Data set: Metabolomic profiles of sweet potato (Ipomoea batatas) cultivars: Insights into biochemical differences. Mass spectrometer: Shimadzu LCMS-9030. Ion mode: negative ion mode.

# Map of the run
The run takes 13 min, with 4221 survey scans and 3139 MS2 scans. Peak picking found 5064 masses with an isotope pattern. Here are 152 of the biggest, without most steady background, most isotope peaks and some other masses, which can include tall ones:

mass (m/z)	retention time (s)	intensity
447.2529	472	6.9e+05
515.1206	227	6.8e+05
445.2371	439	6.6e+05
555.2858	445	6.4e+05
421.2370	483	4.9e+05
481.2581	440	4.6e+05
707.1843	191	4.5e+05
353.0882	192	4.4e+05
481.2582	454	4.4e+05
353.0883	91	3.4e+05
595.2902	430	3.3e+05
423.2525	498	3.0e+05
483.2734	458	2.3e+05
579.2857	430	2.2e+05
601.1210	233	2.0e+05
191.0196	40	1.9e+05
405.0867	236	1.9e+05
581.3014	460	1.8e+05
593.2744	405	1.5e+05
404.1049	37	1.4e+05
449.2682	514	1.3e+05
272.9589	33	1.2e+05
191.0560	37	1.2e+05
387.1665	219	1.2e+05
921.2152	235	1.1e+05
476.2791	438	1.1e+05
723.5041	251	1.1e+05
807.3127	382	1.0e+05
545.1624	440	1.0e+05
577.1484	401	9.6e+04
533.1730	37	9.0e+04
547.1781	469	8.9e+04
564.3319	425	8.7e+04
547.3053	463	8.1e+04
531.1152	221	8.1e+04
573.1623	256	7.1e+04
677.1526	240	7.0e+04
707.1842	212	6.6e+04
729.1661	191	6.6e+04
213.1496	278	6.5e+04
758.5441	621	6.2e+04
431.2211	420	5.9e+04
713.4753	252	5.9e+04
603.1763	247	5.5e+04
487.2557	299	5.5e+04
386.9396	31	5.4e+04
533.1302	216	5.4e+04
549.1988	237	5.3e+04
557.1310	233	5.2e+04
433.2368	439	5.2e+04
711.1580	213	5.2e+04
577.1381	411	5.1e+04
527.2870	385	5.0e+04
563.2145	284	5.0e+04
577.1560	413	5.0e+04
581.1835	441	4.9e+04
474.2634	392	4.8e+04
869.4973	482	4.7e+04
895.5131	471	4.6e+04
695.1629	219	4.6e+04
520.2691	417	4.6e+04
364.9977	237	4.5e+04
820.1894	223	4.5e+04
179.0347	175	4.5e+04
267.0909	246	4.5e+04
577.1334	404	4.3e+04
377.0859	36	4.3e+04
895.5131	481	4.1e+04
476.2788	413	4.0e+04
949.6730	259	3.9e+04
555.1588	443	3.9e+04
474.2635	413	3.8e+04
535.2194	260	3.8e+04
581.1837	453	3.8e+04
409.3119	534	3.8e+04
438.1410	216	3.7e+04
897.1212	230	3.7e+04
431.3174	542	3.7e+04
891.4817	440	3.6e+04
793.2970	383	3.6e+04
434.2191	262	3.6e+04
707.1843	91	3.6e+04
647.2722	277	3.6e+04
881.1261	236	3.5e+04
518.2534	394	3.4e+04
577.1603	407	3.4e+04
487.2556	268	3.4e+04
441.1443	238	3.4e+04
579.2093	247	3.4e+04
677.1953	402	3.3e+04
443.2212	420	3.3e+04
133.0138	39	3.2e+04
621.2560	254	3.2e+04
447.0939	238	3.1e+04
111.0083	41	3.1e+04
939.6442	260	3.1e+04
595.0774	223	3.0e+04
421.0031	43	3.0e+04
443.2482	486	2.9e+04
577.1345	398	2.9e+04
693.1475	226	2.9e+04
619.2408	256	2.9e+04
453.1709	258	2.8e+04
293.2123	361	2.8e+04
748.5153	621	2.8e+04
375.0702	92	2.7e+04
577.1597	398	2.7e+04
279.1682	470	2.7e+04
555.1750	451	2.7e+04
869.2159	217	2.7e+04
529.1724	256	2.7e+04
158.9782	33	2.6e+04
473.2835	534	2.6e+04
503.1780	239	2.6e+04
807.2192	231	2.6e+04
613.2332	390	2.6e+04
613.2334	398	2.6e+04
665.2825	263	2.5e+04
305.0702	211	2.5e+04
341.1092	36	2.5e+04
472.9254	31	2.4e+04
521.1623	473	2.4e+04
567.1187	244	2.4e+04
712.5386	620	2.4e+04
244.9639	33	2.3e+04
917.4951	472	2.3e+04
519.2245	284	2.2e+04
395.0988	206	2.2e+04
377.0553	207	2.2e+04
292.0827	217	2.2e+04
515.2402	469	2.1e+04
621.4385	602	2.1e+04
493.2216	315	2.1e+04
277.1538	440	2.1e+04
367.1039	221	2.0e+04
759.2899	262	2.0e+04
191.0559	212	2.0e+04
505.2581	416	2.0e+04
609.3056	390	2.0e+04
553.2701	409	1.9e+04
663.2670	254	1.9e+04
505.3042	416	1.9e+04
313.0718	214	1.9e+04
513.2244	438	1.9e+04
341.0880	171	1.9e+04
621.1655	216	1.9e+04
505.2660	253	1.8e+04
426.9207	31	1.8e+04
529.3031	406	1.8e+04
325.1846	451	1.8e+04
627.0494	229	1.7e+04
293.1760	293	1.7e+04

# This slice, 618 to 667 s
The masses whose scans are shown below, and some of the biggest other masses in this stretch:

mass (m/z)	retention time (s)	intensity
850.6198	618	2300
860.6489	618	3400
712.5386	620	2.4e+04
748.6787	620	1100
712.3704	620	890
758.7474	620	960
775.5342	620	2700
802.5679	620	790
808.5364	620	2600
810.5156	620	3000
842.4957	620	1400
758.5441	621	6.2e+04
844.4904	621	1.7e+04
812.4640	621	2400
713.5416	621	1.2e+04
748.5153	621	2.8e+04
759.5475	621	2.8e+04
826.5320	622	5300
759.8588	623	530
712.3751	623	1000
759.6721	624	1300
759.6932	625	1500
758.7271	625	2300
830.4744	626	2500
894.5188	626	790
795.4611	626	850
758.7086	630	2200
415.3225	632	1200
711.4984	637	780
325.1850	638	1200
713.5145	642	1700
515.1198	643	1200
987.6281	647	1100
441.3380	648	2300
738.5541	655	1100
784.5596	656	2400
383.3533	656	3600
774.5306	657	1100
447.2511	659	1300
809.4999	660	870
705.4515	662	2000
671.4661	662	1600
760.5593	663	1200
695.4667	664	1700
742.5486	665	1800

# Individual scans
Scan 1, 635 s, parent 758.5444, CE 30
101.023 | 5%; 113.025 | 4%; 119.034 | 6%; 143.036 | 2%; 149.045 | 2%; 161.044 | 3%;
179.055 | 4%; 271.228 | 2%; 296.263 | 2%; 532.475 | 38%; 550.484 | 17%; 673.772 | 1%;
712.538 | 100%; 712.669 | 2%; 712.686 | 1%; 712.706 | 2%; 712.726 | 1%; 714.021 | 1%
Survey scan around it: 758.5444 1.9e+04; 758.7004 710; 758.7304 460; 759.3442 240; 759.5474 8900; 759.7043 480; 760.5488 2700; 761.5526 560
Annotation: The ion is C41H76NO11-. Estimated probability 1.00. Class: Sphingolipids.
Annotated peaks: 101.023: C4H5O3-; 113.025: C5H5O3-; 119.034: C4H7O4-; 532.475: C34H62NO3-; 550.484: C34H64NO4-; 712.538: C40H74NO9-

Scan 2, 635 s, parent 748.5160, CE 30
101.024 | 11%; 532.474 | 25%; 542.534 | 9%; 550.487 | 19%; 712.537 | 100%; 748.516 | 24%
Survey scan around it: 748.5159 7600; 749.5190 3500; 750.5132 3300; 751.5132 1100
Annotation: Elutes with scan 1, and the two masses fit one molecule, C40H75NO9, as [M+HCOO]- there and [M+Cl]- here. That would make the ion C40H75ClNO9-.
Annotated peaks: 101.024: C4H5O3-; 532.474: C34H62NO3-; 712.537: C40H74NO9-; 748.516: C40H75ClNO9- (precursor)

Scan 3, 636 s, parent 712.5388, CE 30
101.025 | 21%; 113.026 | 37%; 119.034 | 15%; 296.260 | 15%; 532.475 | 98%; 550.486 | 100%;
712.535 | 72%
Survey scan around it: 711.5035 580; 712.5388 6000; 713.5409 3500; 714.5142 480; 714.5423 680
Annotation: Appears at about the same time as scan 2, and the two masses fit one molecule, C40H75NO9, as [M+Cl]- there and [M-H]- here. The ion is then C40H74NO9-.
Annotated peaks: 101.025: C4H5O3-; 119.034: C4H7O4-; 296.260: C18H34NO2-; 532.475: C34H62NO3-; 550.486: C34H64NO4-; 712.535: C40H74NO9- (precursor)

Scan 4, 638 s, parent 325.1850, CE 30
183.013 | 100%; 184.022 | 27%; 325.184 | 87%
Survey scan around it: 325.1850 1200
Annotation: The ion is C18H29O3S-. This scan alone may not settle the call.

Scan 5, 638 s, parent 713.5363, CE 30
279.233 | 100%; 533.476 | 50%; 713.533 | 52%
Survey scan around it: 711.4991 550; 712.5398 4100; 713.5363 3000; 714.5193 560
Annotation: Ion formula probably C44H73O7-.
Annotated peaks: 279.233: C18H31O2-; 533.476: C31H65O6-; 713.533: C44H73O7- (precursor)

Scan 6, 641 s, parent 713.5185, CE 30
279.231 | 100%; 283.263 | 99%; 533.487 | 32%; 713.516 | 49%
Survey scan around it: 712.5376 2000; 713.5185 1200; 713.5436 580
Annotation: Probably PA 37:2, C40H75O8P, as [M-H]-. This scan alone may not settle the call. Estimated probability 0.88.
Annotated peaks: 279.231: C18H31O2-; 283.263: C18H35O2-; 713.516: C40H74O8P- (precursor)

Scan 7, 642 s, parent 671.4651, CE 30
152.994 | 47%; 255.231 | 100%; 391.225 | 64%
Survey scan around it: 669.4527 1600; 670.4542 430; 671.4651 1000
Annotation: C37H68O8P-; most likely C37H69O8P as [M-H]-. No structure assigned. Estimated probability 0.99. Class: Glycerophospholipids.
Annotated peaks: 255.231: C16H31O2-; 391.225: C19H36O6P-

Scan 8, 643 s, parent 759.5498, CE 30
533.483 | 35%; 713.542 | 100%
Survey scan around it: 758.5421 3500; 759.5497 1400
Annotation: Ion formula probably C41H76NO11-. What was isolated is the M+1 isotope of that ion. Estimated probability 0.84.

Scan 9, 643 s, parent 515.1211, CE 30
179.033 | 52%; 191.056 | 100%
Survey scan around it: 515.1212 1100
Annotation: Isochlorogenic acid A, O=C(C=Cc1ccc(O)c(O)c1)OC1CC(O)(C(=O)O)CC(OC(=O)C=Cc2ccc(O)c(O)c2)C1O or a close isomer (C25H24O12, [M-H]-). Estimated probability 0.94.
Annotated peaks: 191.056: C7H11O6-
Possible structures for C25H24O12 [M-H]- (probability): 0.32 Isochlorogenic acid A, O=C(C=Cc1ccc(O)c(O)c1)OC1CC(O)(C(=O)O)CC(OC(=O)C=Cc2ccc(O)c(O)c2)C1O; 0.25 Cynarin, O=C(C=Cc1ccc(O)c(O)c1)OC1CC(OC(=O)C=Cc2ccc(O)c(O)c2)(C(=O)O)CC(O)C1O; 0.19 3,4-di-O-caffeoylquinic acid, O=C(C=Cc1ccc(O)c(O)c1)OC1CC(O)(C(=O)O)CC(O)C1OC(=O)C=Cc1ccc(O)c(O)c1; 0.05 O=C(C=Cc1ccc(O)c(O)c1)OC1CC(OC(=O)C=Cc2ccc(O)c(O)c2)C(O)C(O)(C(=O)O)C1; 0.05 1,4-Dicaffeoylquinic acid, O=C(C=Cc1ccc(O)c(O)c1)OC1C(O)CC(OC(=O)C=Cc2ccc(O)c(O)c2)(C(=O)O)CC1O; 0.14 other

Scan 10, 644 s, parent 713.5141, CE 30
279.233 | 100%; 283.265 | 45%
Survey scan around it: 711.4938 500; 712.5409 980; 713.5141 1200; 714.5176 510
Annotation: [M-H]- of PA 37:2, C40H75O8P. Estimated probability 0.98.
Annotated peaks: 279.233: C18H31O2-; 283.265: C18H35O2-

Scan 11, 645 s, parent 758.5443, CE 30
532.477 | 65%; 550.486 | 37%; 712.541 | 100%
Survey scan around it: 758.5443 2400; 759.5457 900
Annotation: Elutes with scan 2, and the two masses fit one molecule, C40H75NO9, as [M+Cl]- there and [M+HCOO]- here. So this ion is probably C41H76NO11-.

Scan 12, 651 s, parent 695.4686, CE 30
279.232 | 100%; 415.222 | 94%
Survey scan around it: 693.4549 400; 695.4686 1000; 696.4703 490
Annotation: C39H68O8P-; most likely C39H69O8P as [M-H]-. No structure assigned. Estimated probability 0.98.
Annotated peaks: 279.232: C18H31O2-

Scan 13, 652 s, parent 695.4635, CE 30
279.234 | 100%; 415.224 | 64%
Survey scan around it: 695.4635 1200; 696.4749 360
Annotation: The ion is C39H68O8P-. Estimated probability 0.99. Class: Glycerophospholipids.
Annotated peaks: 279.234: C18H31O2-; 415.224: C21H36O6P-

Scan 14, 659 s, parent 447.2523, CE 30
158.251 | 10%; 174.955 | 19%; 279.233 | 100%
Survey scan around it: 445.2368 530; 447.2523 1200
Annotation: [M-H]- of C22H41O7P; a weak lead is CCCCCC=CCC=CCCCCCCCC(=O)OCC(O)COP(=O)(O)OC or something close to it. Estimated probability 0.51. Class: Glycerophospholipids. This scan alone may not settle the call.
Annotated peaks: 279.233: C18H31O2-

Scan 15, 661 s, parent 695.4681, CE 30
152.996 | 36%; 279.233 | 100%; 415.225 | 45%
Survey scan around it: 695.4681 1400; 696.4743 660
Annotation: The ion is C39H68O8P-. Estimated probability 1.00. Class: Glycerophospholipids.
Annotated peaks: 152.996: C3H6O5P-; 279.233: C18H31O2-; 415.225: C21H36O6P-

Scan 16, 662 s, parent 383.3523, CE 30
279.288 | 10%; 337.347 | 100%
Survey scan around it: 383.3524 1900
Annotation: The ion is C24H47O3-. Estimated probability 0.98. Class: Fatty Acyls. This scan alone may not settle the call.
Annotated peaks: 337.347: C23H45O-

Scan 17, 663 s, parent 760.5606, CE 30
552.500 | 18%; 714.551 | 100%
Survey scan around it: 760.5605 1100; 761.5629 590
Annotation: The ion is C41H78NO11-. Estimated probability 0.98.
Annotated peaks: 552.500: C34H66NO4-; 714.551: C40H76NO9-

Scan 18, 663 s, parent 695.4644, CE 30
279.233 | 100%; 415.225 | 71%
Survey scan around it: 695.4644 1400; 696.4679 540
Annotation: The ion is C39H68O8P-. Estimated probability 0.99. Class: Glycerophospholipids.
Annotated peaks: 279.233: C18H31O2-; 415.225: C21H36O6P-

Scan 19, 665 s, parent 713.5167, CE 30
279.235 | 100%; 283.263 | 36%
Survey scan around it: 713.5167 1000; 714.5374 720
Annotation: Ion formula probably C40H74O8P-. This scan alone may not settle the call.

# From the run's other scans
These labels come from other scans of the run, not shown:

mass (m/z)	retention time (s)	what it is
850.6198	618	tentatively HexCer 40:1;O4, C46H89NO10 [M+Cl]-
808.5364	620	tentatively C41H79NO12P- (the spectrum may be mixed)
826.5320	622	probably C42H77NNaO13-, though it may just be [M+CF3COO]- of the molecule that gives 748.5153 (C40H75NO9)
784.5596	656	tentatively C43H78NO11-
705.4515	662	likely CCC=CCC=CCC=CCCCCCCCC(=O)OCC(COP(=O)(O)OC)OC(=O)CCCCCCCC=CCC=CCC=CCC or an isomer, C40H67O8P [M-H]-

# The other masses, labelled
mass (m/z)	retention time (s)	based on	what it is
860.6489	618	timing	probably [M+HCOO]- of the molecule that gives 850.6198 (tentatively HexCer 40:1;O4)
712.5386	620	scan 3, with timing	probably [M-H]- of the molecule that gives 748.5153 (C40H75NO9)
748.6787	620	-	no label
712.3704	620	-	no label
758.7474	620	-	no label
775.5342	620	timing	probably [M+NO3]- of the molecule that gives 748.5153 (C40H75NO9)
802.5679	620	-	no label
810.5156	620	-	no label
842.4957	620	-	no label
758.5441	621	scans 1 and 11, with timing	probably [M+HCOO]- of the molecule that gives 748.5153 (C40H75NO9)
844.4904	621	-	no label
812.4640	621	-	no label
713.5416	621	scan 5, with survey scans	probably an isotope peak of 712.5386, and not the ion that its scan alone suggests
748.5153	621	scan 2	probably C40H75NO9 [M+Cl]-
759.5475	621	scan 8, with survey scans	probably an isotope peak of 758.5441
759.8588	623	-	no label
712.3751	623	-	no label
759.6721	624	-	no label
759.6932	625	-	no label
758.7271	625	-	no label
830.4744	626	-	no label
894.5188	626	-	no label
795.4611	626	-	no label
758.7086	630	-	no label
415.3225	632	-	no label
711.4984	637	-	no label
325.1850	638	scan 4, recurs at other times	probably C18H29O3S- (perhaps background, or a peak's tail)
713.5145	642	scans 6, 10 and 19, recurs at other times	likely PA 37:2, C40H75O8P [M-H]- (perhaps background, or a peak's tail)
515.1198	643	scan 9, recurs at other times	Isochlorogenic acid A or an isomer, C25H24O12 [M-H]- (perhaps background, or a peak's tail)
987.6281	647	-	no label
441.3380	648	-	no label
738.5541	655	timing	probably [M-H]- of the molecule that gives 784.5596 (tentatively C42H77NO9)
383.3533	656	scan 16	probably C24H47O3-
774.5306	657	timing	probably [M+Cl]- of the molecule that gives 784.5596 (tentatively C42H77NO9)
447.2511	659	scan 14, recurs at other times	tentatively CCCCCC=CCC=CCCCCCCCC(=O)OCC(O)COP(=O)(O)OC or an isomer, C22H41O7P [M-H]- (perhaps background, or a peak's tail)
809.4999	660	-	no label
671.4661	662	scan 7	probably C37H69O8P [M-H]-
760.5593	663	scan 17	C41H78NO11-
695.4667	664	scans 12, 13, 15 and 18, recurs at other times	probably C39H69O8P [M-H]- (perhaps background, or a peak's tail)
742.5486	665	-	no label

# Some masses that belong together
- At 618 s, 2 masses probably come from one molecule, tentatively HexCer 40:1;O4 (C46H89NO10): 850.6198 [M+Cl]- and 860.6489 [M+HCOO]-.
- At 621 s, 4 masses probably come from one molecule, C40H75NO9: 748.5153 [M+Cl]-, 712.5386 [M-H]-, 758.5441 [M+HCOO]- and 775.5342 [M+NO3]-.
- At 656 s, 3 masses probably come from one molecule, C42H77NO9: 784.5596 [M+HCOO]-, 738.5541 [M-H]- and 774.5306 [M+Cl]-.